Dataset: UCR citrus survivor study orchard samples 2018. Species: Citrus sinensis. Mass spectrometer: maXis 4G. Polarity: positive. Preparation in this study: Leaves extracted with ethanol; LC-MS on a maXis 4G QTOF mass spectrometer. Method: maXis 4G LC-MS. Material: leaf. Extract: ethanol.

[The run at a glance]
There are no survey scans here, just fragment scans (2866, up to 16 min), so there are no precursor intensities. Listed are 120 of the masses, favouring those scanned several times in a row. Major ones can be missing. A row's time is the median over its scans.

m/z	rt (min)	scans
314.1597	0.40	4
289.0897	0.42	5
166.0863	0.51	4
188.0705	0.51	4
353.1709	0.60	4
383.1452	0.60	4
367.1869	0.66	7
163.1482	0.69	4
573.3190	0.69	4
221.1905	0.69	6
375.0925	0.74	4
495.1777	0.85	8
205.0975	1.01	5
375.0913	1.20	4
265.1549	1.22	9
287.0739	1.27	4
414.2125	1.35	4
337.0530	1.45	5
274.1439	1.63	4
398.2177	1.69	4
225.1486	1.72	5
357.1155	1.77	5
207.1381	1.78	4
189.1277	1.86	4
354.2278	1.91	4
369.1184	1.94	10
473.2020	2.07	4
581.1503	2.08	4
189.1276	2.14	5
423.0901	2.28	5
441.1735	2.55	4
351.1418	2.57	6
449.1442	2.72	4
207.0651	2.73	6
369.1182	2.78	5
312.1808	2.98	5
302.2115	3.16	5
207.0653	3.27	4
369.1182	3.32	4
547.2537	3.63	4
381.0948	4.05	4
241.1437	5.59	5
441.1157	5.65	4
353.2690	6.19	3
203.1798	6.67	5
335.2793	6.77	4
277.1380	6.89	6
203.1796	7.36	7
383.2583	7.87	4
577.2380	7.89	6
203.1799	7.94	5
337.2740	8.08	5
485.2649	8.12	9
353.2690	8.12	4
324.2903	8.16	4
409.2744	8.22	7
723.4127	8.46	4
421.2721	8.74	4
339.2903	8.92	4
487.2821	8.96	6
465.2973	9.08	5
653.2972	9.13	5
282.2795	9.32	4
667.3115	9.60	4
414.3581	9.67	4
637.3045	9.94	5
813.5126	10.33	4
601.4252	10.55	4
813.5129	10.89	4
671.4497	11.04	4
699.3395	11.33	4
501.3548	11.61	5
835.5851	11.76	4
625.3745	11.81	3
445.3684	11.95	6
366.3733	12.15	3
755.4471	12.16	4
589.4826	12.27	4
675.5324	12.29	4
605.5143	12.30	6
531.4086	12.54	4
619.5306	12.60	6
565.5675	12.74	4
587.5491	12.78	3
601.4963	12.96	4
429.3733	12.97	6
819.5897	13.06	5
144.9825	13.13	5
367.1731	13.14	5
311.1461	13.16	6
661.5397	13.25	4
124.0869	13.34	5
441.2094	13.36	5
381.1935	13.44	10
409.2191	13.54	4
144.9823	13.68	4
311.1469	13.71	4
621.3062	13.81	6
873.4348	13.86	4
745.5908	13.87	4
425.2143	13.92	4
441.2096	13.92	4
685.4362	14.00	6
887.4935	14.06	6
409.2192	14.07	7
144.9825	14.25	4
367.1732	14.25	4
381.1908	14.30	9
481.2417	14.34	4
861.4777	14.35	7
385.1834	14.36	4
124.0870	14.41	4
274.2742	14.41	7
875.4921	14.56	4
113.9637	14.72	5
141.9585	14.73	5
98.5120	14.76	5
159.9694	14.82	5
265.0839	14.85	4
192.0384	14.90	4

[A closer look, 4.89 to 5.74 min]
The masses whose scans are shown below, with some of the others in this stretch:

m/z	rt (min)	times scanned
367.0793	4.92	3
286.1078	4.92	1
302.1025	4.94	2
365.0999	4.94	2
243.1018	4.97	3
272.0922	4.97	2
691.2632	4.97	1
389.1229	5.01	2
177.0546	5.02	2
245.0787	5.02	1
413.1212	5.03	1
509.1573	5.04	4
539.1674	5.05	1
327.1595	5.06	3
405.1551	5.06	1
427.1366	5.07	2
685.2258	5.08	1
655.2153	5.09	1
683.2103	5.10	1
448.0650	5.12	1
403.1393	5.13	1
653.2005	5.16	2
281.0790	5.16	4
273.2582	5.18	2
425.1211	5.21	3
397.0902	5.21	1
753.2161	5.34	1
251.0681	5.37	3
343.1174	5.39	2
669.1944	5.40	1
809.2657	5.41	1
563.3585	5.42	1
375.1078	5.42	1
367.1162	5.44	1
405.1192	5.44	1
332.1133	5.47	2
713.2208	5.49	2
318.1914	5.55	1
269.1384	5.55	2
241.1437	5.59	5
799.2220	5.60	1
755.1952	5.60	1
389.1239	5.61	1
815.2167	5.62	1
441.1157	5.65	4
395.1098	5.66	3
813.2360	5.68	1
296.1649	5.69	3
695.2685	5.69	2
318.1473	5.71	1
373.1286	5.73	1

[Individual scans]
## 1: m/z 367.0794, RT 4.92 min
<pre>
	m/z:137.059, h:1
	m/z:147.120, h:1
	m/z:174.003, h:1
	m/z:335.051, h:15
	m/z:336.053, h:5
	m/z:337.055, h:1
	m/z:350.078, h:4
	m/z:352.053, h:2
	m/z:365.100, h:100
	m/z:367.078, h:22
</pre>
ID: Tentative composition C18H16NaO7+. A better scan would help confirm this. Much of the strong signal is not assigned to this ion.

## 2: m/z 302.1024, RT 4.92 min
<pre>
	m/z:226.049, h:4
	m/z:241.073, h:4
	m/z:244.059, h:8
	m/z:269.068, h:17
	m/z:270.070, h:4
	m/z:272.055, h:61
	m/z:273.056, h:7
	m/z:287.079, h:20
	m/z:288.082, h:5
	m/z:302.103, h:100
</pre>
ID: C16H16NO5+; most likely C16H15NO5 as [M+H]+. No structure assigned. Likely class: Quinolines and derivatives.
Peak assignments:
- 226.049 C13H8NO3+ loss of C3H8O2
- 269.068 C15H11NO4+•
- 272.055 C14H10NO5+ loss of C2H6
- 287.079 C15H13NO5+•
- 302.103 C16H16NO5+ (precursor)

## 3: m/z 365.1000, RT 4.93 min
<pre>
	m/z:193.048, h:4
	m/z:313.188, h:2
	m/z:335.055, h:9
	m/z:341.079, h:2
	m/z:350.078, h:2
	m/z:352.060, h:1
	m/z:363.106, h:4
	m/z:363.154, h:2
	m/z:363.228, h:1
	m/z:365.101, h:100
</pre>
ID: Tentative composition C19H18NaO6+.

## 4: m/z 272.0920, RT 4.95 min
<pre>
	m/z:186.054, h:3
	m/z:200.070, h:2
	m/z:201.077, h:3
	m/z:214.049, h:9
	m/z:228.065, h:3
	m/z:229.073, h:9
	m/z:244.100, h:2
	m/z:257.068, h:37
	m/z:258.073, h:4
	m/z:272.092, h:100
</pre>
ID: The ion is C15H14NO4+.
Peak assignments:
- 186.054 C11H8NO2+ loss of C4H6O2
- 200.070 C12H10NO2+ loss of C3H4O2
- 214.049 C12H8NO3+ loss of C3H6O
- 228.065 C13H10NO3+ loss of C2H4O
- 229.073 C13H11NO3+•
- 257.068 C14H11NO4+•
- 272.092 C15H14NO4+ (precursor)

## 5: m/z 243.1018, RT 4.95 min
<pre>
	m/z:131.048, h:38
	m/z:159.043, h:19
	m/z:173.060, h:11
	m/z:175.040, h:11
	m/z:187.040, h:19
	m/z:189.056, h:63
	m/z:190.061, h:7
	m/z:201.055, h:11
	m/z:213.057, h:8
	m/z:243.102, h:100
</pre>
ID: The ion is C15H15O3+. A better scan would help confirm this.

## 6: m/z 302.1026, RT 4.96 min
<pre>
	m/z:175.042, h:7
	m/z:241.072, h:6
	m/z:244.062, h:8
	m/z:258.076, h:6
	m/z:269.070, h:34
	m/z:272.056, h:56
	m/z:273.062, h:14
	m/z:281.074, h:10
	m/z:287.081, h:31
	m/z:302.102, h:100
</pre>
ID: C16H16NO5+; most likely C16H15NO5 as [M+H]+. No structure assigned.

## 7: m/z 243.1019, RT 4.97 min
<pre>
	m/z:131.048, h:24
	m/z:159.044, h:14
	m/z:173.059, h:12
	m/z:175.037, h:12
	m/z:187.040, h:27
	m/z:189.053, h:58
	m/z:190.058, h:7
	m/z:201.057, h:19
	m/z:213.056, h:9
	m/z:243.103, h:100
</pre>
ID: The ion is C15H15O3+. A better scan would help confirm this.
Peak assignments:
- 159.044 C10H7O2+ loss of C5H8O
- 173.059 C11H9O2+ loss of C4H6O
- 187.040 C11H7O3+ loss of C4H8
- 189.053 C11H9O3+ loss of C4H6
- 243.103 C15H15O3+ (precursor)
Candidates, with the chance of each:
- Auraptenol, C=C(C)C(O)Cc1c(OC)ccc2ccc(=O)oc12 as [M+H-H2O]+ (0.28)
- Micromarin F, COc1ccc2ccc(=O)oc2c1CC=C(C)CO as [M+H-H2O]+ (0.06)
- Meranzin, COc1ccc2ccc(=O)oc2c1CC(O)C(C)(C)O as [M+H-2H2O]+ (0.06)
- not listed (0.60)

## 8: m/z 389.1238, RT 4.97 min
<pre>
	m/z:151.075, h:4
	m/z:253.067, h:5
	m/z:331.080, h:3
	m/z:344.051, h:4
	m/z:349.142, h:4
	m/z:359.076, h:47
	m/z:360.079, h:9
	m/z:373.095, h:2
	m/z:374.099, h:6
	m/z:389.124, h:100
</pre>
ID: [M+H]+ of C20H20O8; a weak lead is COc1ccc(-c2oc3c(OC)c(OC)cc(OC)c3c(=O)c2O)cc1OC or something close to it. Likely class: Flavonoids.
Peak assignments:
- 151.075 C9H11O2+
- 331.080 C17H15O7+ loss of C3H6O
- 359.076 C18H15O8+ loss of C2H6
- 374.099 C19H18O8+•
- 389.124 C20H21O8+ (precursor)
Candidates for C20H20O8 [M+H]+, with the chance of each:
- COc1ccc(-c2oc3c(OC)c(OC)cc(OC)c3c(=O)c2O)cc1OC (0.23)
- 5-Hydroxy-3,7,8,3',4'-pentamethoxyflavone, COc1ccc(-c2oc3c(OC)c(OC)cc(O)c3c(=O)c2OC)cc1OC (0.15)
- not listed (0.62)

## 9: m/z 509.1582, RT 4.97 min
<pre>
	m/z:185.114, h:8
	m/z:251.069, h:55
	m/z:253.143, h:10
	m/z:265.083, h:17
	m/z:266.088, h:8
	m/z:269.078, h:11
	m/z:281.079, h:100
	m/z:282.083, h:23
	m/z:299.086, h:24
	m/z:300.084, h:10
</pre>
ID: C29H26NaO7+; most likely C29H26O7 as [M+Na]+. No structure assigned. A better scan would help confirm this.
Peak assignments:
- 251.069 C14H12NaO3+
- 265.083 C15H14NaO3+
- 269.078 C14H14NaO4+
- 281.079 C15H14NaO4+

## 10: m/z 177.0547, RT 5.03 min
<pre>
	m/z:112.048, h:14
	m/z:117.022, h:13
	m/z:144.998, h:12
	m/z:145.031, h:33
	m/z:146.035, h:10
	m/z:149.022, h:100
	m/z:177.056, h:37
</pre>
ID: Tentative composition C10H9O3+.
Peak assignments:
- 149.022 C8H5O3+ loss of C2H4
- 177.056 C10H9O3+ (precursor)
Candidates, with the chance of each:
- Monoethyl phthalate, CCOC(=O)c1ccccc1C(=O)O as [M+H-H2O]+ (0.20)
- COC(=O)C=Cc1cccc2c1O2 as [M+H]+ (0.05)
- not listed (0.75)

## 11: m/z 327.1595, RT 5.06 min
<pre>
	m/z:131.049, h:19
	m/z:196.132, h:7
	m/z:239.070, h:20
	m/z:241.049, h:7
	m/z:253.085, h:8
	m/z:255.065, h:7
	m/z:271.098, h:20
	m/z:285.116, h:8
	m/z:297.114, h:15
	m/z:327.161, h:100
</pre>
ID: Precursor loses C4H8 to 271.098.

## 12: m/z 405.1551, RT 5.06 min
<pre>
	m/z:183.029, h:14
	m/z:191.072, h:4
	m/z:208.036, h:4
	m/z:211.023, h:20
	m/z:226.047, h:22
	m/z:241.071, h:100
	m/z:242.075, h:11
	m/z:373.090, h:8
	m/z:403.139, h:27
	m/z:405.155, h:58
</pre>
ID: C21H25O8+; most likely C21H24O8 as [M+H]+. No structure assigned.
Peak assignments:
- 183.029 C8H7O5+
- 211.023 C9H7O6+
- 226.047 C10H10O6+•
- 241.071 C11H13O6+
- 405.155 C21H25O8+ (precursor)
Candidates for C21H24O8 [M+H]+, with the chance of each:
- Citromitin, COc1ccc(C2CC(=O)c3c(OC)c(OC)c(OC)c(OC)c3O2)cc1OC (0.41)
- COc1c(C)cc(C2CC(=O)c3c(OC)c(OC)c(OC)c(OC)c3O2)cc1O (0.05)
- COc1ccc(C=CC(=O)c2c(O)c(OC)c(OC)c(OC)c2OC)cc1OC (0.05)
- not listed (0.49)

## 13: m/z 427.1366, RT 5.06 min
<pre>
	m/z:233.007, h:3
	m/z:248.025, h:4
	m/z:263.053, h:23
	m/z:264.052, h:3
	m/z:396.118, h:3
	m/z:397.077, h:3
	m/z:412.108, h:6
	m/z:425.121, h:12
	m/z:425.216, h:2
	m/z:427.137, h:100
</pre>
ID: Comes out with scan 12, and together they fit one molecule, C21H24O8, as [M+H]+ there and [M+Na]+ here. The ion is then C21H24NaO8+.
Peak assignments:
- 263.053 C11H12NaO6+
- 396.118 C20H21NaO7+•
- 427.137 C21H24NaO8+ (precursor)
Candidates for C21H24O8 [M+Na]+, with the chance of each:
- Citromitin, COc1ccc(C2CC(=O)c3c(OC)c(OC)c(OC)c(OC)c3O2)cc1OC (0.14)
- COc1c(C)cc(C2CC(=O)c3c(OC)c(OC)c(OC)c(OC)c3O2)cc1O (0.06)
- COCOc1ccc(C2CC(=O)c3c(OCOC)cc(OCOC)cc3O2)cc1 (0.03)
- not listed (0.77)

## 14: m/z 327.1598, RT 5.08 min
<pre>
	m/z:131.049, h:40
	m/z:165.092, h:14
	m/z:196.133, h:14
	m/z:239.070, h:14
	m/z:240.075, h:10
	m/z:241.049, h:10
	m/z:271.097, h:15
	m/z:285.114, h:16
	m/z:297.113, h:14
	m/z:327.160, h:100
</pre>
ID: C20H23O4+; most likely C20H22O4 as [M+H]+. No structure assigned.
Peak assignments:
- 131.049 C9H7O+
- 165.092 C10H13O2+
- 239.070 C15H11O3+ loss of C5H12O
- 241.049 C14H9O4+ loss of C6H14
- 271.097 C16H15O4+ loss of C4H8
- 297.113 C18H17O4+ loss of C2H6
- 327.160 C20H23O4+ (precursor)
Candidates for C20H22O4 [M+H]+, with the chance of each:
- Dentatin, C=CC(C)(C)c1c2c(c(OC)c3ccc(=O)oc13)C=CC(C)(C)O2 (0.47)
- Pulverochromenol, CC(C)=CCc1c2c(cc3c(=O)cc(CO)oc13)C=CC(C)(C)O2 (0.06)
- not listed (0.47)

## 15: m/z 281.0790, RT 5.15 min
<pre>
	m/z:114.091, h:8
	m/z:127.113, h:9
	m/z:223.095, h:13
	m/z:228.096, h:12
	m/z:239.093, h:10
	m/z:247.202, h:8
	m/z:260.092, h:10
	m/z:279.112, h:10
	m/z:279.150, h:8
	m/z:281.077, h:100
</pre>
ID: Tentative composition C15H14NaO4+. A better scan would help confirm this.

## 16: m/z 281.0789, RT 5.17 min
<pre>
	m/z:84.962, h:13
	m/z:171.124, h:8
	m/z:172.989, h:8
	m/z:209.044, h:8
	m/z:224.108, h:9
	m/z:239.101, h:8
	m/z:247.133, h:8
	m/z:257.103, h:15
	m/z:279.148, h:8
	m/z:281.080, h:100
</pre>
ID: Tentative composition C15H14NaO4+. A better scan would help confirm this.

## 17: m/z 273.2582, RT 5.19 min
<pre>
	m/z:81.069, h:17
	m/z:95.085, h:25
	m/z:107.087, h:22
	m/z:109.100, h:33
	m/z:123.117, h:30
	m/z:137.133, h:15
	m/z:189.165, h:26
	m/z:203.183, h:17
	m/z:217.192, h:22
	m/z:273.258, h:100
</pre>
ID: The ion is C20H33+.

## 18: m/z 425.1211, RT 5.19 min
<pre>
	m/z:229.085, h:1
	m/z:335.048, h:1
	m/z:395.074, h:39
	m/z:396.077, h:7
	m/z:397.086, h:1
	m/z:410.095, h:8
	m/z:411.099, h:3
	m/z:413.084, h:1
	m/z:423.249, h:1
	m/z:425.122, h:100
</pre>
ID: Likely Nobiletin, COc1ccc(-c2cc(=O)c3c(OC)c(OC)c(OC)c(OC)c3o2)cc1OC (C21H22O8, [M+Na]+). Likely class: Flavonoids.
Peak assignments:
- 395.074 C19H16NaO8+ loss of C2H6
- 410.095 C20H19NaO8+•
- 425.122 C21H22NaO8+ (precursor)
Candidates for C21H22O8 [M+Na]+, with the chance of each:
- Nobiletin, COc1ccc(-c2cc(=O)c3c(OC)c(OC)c(OC)c(OC)c3o2)cc1OC (0.72)
- not listed (0.28)

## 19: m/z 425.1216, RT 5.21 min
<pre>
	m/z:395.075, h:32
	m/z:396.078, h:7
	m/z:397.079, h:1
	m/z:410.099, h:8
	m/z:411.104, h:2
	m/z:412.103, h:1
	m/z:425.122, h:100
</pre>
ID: C21H22NaO8+; most likely C21H22O8 as [M+Na]+. No structure assigned. A better scan would help confirm this.
Peak assignments:
- 395.075 C19H16NaO8+ loss of C2H6
- 425.122 C21H22NaO8+ (precursor)

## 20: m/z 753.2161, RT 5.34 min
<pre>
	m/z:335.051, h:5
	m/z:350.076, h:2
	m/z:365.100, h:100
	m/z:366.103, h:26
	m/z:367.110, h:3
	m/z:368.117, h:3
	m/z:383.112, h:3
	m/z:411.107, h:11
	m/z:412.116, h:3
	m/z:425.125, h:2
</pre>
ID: Formula candidates: C39H38NaO14+, score 0.24.

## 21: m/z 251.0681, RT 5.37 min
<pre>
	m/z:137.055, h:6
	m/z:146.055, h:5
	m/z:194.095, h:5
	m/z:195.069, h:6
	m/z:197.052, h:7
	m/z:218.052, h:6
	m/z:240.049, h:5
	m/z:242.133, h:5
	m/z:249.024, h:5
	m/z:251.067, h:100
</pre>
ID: The ion is C14H12NaO3+. Another ion of the same compound would help confirm this.

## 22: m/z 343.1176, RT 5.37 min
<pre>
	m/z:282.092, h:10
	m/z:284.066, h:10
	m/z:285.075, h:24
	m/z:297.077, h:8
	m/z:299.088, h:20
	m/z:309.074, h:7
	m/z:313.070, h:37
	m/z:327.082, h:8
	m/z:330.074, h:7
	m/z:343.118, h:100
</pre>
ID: The ion is C19H19O6+. A better scan would help confirm this.

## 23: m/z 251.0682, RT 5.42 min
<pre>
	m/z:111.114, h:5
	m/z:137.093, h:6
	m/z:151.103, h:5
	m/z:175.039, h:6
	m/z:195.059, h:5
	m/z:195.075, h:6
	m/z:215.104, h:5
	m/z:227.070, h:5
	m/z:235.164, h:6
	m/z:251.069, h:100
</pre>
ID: The ion is C14H12NaO3+. Another ion of the same compound would help confirm this.

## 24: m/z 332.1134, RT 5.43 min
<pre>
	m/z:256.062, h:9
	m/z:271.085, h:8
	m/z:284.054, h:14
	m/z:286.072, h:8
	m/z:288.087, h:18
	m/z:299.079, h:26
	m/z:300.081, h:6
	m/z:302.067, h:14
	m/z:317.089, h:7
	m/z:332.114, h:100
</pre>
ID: C17H18NO6+; most likely C17H17NO6 as [M+H]+. No structure assigned. Likely class: Quinolines and derivatives.
Peak assignments:
- 286.072 C15H12NO5+ loss of C2H6O
- 288.087 C15H14NO5+ loss of C2H4O
- 299.079 C16H13NO5+•
- 317.089 C16H15NO6+•
- 332.114 C17H18NO6+ (precursor)

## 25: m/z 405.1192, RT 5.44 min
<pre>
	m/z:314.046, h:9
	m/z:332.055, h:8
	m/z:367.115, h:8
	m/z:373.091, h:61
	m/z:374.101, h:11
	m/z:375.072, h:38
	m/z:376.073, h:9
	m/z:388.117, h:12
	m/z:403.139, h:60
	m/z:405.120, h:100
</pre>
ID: C20H21O9+; most likely C20H20O9 as [M+H]+. No structure assigned. Likely class: Flavonoids.
Peak assignments:
- 373.091 C19H17O8+ loss of CH4O
- 374.101 C19H18O8+•
- 375.072 C18H15O9+ loss of C2H6
- 388.117 C20H20O8+•
- 405.120 C20H21O9+ (precursor)

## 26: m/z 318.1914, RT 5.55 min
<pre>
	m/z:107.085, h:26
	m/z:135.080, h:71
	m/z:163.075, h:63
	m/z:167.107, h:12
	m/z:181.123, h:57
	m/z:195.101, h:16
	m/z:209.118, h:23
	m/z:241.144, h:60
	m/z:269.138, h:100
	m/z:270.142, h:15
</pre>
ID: C15H28NO6+; most likely C15H24O6 as [M+NH4]+. No structure assigned.
Peak assignments:
- 107.085 C8H11+
- 135.080 C9H11O+
- 163.075 C10H11O2+
- 167.107 C10H15O2+
- 181.123 C11H17O2+
- 209.118 C12H17O3+
- 241.144 C13H21O4+ loss of C2H7NO2
- 269.138 C14H21O5+

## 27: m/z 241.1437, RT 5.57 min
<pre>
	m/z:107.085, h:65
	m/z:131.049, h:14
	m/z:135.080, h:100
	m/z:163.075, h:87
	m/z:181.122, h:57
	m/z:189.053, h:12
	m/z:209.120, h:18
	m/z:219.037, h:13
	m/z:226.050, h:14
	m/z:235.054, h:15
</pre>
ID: C13H21O4+; most likely C13H20O4 as [M+H]+. No structure assigned.
Peak assignments:
- 107.085 C8H11+
- 131.049 C9H7O+
- 135.080 C9H11O+
- 163.075 C10H11O2+
- 181.122 C11H17O2+ loss of C2H4O2

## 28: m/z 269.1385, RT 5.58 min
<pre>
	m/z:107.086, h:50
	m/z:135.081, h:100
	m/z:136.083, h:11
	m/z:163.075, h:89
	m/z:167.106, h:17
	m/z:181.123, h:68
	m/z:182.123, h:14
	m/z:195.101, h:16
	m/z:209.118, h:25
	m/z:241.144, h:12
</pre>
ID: The ion is C14H21O5+.
Peak assignments:
- 107.086 C8H11+
- 135.081 C9H11O+
- 163.075 C10H11O2+
- 167.106 C10H15O2+
- 181.123 C11H17O2+ loss of C3H4O3
- 195.101 C11H15O3+ loss of C3H6O2
- 209.118 C12H17O3+ loss of C2H4O2
- 241.144 C13H21O4+ loss of CO

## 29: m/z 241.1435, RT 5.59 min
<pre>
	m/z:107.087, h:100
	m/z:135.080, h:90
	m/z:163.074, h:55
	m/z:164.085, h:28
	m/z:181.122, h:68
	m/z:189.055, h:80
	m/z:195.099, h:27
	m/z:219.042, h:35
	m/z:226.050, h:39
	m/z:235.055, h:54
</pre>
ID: Tentative composition C13H21O4+. A better scan would help confirm this. Much of the strong signal is not assigned to this ion.

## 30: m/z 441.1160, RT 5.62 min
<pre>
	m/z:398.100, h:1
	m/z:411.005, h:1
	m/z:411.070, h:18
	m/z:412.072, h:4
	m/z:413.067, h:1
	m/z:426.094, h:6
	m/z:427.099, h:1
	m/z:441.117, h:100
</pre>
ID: C21H22NaO9+; most likely C21H22O9 as [M+Na]+. No structure assigned. Likely class: Flavonoids.
Peak assignments:
- 411.070 C19H16NaO9+ loss of C2H6
- 441.117 C21H22NaO9+ (precursor)
Candidates for C21H22O9 [M+Na]+, with the chance of each:
- Natsudaidain, COc1ccc(-c2oc3c(OC)c(OC)c(OC)c(OC)c3c(=O)c2O)cc1OC (0.16)
- Gardenin A, COc1cc(-c2cc(=O)c3c(O)c(OC)c(OC)c(OC)c3o2)cc(OC)c1OC (0.04)
- COc1ccc(-c2oc3c(OC)c(OC)c(OC)c(O)c3c(=O)c2OC)cc1OC (0.04)
- not listed (0.76)

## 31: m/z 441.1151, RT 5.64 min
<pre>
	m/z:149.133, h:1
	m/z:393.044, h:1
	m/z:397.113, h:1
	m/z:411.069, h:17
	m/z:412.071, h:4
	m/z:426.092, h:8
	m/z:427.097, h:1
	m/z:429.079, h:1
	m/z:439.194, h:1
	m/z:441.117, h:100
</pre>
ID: C21H22NaO9+; most likely C21H22O9 as [M+Na]+. No structure assigned. Likely class: Flavonoids.
Peak assignments:
- 411.069 C19H16NaO9+ loss of C2H6
- 426.092 C20H19NaO9+•
- 441.117 C21H22NaO9+ (precursor)
Candidates for C21H22O9 [M+Na]+, with the chance of each:
- Natsudaidain, COc1ccc(-c2oc3c(OC)c(OC)c(OC)c(OC)c3c(=O)c2O)cc1OC (0.16)
- Gardenin A, COc1cc(-c2cc(=O)c3c(O)c(OC)c(OC)c(OC)c3o2)cc(OC)c1OC (0.04)
- COc1ccc(-c2oc3c(OC)c(OC)c(OC)c(O)c3c(=O)c2OC)cc1OC (0.04)
- not listed (0.76)

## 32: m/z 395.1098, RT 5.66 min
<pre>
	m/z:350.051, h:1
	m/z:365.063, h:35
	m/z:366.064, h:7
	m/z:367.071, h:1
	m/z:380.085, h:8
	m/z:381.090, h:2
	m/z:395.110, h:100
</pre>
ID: [M+Na]+ of C20H20O7; probably Tangeritin, COc1ccc(-c2cc(=O)c3c(OC)c(OC)c(OC)c(OC)c3o2)cc1 or a near isomer. Likely class: Flavonoids.
Peak assignments:
- 365.063 C18H14NaO7+ loss of C2H6
- 380.085 C19H17NaO7+•
- 395.110 C20H20NaO7+ (precursor)
Candidates for C20H20O7 [M+Na]+, with the chance of each:
- Tangeritin, COc1ccc(-c2cc(=O)c3c(OC)c(OC)c(OC)c(OC)c3o2)cc1 (0.40)
- 5,6,7,8-tetramethoxy-2-(2-methoxyphenyl)chromen-4-one, COc1ccccc1-c1cc(=O)c2c(OC)c(OC)c(OC)c(OC)c2o1 (0.05)
- Sinensetin, COc1ccc(-c2cc(=O)c3c(OC)c(OC)c(OC)cc3o2)cc1OC (0.04)
- not listed (0.51)

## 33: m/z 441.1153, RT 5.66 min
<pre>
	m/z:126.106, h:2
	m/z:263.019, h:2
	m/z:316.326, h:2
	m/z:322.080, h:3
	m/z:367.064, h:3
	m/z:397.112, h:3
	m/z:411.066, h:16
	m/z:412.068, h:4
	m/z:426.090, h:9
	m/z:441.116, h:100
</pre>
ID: Tentative composition C21H22NaO9+.

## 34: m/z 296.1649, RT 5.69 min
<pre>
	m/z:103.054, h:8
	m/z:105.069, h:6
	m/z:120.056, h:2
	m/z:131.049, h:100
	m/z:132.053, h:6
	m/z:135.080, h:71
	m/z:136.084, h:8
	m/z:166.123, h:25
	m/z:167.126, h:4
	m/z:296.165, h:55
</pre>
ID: Likely Herclavine, COc1ccc(CCN(C)C(=O)C=Cc2ccccc2)cc1 (C19H21NO2, [M+H]+). Likely class: Cinnamic acids and derivatives.
Peak assignments:
- 103.054 C8H7+ (*C=Cc1ccccc1)
- 131.049 C9H7O+
- 135.080 C9H11O+
- 166.123 C10H16NO+
- 296.165 C19H22NO2+ (precursor)
Candidates for C19H21NO2 [M+H]+, with the chance of each:
- Herclavine, COc1ccc(CCN(C)C(=O)C=Cc2ccccc2)cc1 (0.77)
- not listed (0.23)

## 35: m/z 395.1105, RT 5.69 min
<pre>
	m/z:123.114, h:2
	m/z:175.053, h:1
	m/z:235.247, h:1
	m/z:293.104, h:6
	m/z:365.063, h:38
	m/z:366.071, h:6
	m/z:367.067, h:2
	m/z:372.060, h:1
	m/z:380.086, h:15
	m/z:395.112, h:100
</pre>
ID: [M+Na]+ of C20H20O7; probably Tangeritin, COc1ccc(-c2cc(=O)c3c(OC)c(OC)c(OC)c(OC)c3o2)cc1 or a near isomer. Likely class: Flavonoids.
Peak assignments:
- 365.063 C18H14NaO7+ loss of C2H6
- 366.071 C18H15NaO7+•
- 380.086 C19H17NaO7+•
- 395.112 C20H20NaO7+ (precursor)
Candidates for C20H20O7 [M+Na]+, with the chance of each:
- Tangeritin, COc1ccc(-c2cc(=O)c3c(OC)c(OC)c(OC)c(OC)c3o2)cc1 (0.38)
- 5,6,7,8-tetramethoxy-2-(2-methoxyphenyl)chromen-4-one, COc1ccccc1-c1cc(=O)c2c(OC)c(OC)c(OC)c(OC)c2o1 (0.05)
- Sinensetin, COc1ccc(-c2cc(=O)c3c(OC)c(OC)c(OC)cc3o2)cc1OC (0.04)
- not listed (0.53)

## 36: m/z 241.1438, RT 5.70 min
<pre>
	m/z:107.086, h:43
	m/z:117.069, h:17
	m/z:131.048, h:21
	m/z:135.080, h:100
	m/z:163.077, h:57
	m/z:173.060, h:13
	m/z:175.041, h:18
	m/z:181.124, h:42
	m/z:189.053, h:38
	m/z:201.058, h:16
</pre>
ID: Tentative composition C13H21O4+. A better scan would help confirm this.

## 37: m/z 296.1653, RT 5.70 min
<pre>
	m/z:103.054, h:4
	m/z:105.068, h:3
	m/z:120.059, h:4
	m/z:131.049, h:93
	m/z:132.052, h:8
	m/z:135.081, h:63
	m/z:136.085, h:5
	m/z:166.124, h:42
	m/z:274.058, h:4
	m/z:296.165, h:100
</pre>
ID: Tentative composition C19H22NO2+. A better scan would help confirm this.
Peak assignments:
- 103.054 C8H7+
- 131.049 C9H7O+
- 135.081 C9H11O+
- 296.165 C19H22NO2+ (precursor)

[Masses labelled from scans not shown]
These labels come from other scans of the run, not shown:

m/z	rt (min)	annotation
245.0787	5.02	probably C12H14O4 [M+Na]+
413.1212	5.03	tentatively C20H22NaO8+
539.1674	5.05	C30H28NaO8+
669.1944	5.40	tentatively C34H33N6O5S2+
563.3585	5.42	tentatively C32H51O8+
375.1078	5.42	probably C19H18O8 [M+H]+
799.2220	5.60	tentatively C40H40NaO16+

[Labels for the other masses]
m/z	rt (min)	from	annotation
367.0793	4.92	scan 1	tentatively C18H16NaO7+ (the spectrum may be mixed)
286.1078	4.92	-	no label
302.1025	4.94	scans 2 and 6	probably C16H15NO5 [M+H]+
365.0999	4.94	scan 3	tentatively C19H18NaO6+
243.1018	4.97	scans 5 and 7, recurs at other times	probably C15H15O3+ (perhaps background, or a peak's tail)
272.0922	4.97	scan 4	C15H14NO4+
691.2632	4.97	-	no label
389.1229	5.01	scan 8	tentatively COc1ccc(-c2oc3c(OC)c(OC)cc(OC)c3c(=O)c2O)cc1OC or an isomer, C20H20O8 [M+H]+
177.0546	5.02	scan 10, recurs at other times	tentatively C10H9O3+ (perhaps background, or a peak's tail)
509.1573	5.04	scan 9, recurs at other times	probably C29H26O7 [M+Na]+ (perhaps background, or a peak's tail)
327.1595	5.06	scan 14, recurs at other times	probably C20H22O4 [M+H]+ (perhaps background, or a peak's tail)
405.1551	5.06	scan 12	probably C21H24O8 [M+H]+
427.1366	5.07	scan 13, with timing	probably [M+Na]+ of the molecule that gives 405.1551 (C21H24O8)
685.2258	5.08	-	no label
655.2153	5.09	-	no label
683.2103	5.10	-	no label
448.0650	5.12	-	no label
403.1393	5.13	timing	probably [M+H]+ of the molecule that gives 425.1211 (likely Nobiletin)
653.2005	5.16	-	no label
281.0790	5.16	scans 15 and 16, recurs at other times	tentatively C15H14NaO4+ (perhaps background, or a peak's tail)
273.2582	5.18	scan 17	probably C20H33+
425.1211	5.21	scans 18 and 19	likely Nobiletin, C21H22O8 [M+Na]+
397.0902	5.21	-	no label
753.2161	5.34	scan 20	no label
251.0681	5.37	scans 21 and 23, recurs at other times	probably C14H12NaO3+ (perhaps background, or a peak's tail)
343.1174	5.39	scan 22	probably C19H19O6+
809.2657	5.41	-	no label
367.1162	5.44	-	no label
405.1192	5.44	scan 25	probably C20H20O9 [M+H]+
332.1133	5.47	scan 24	probably C17H17NO6 [M+H]+
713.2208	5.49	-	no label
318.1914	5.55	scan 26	probably C15H24O6 [M+NH4]+
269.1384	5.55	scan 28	C14H21O5+
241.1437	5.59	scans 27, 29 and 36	probably C13H20O4 [M+H]+
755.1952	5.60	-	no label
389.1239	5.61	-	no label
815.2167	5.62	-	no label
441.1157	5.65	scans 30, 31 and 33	probably C21H22O9 [M+Na]+
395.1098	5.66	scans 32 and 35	likely Tangeritin or an isomer, C20H20O7 [M+Na]+
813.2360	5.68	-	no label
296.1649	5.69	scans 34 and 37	likely Herclavine, C19H21NO2 [M+H]+
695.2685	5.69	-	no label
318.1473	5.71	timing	probably [M+Na]+ of the molecule that gives 296.1649 (likely Herclavine)
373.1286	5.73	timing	probably [M+H]+ of the molecule that gives 395.1098 (likely Tangeritin or an isomer)

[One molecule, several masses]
- At 5.06 min, 2 masses probably come from one molecule, C21H24O8: 405.1551 [M+H]+ and 427.1366 [M+Na]+.
- At 5.21 min, 2 masses probably come from one molecule, likely Nobiletin (C21H22O8): 425.1211 [M+Na]+ and 403.1393 [M+H]+.
- At 5.66 min, 2 masses probably come from one molecule, likely Tangeritin or an isomer (C20H20O7): 395.1098 [M+Na]+ and 373.1286 [M+H]+.
- At 5.69 min, 2 masses probably come from one molecule, likely Herclavine (C19H21NO2): 296.1649 [M+H]+ and 318.1473 [M+Na]+.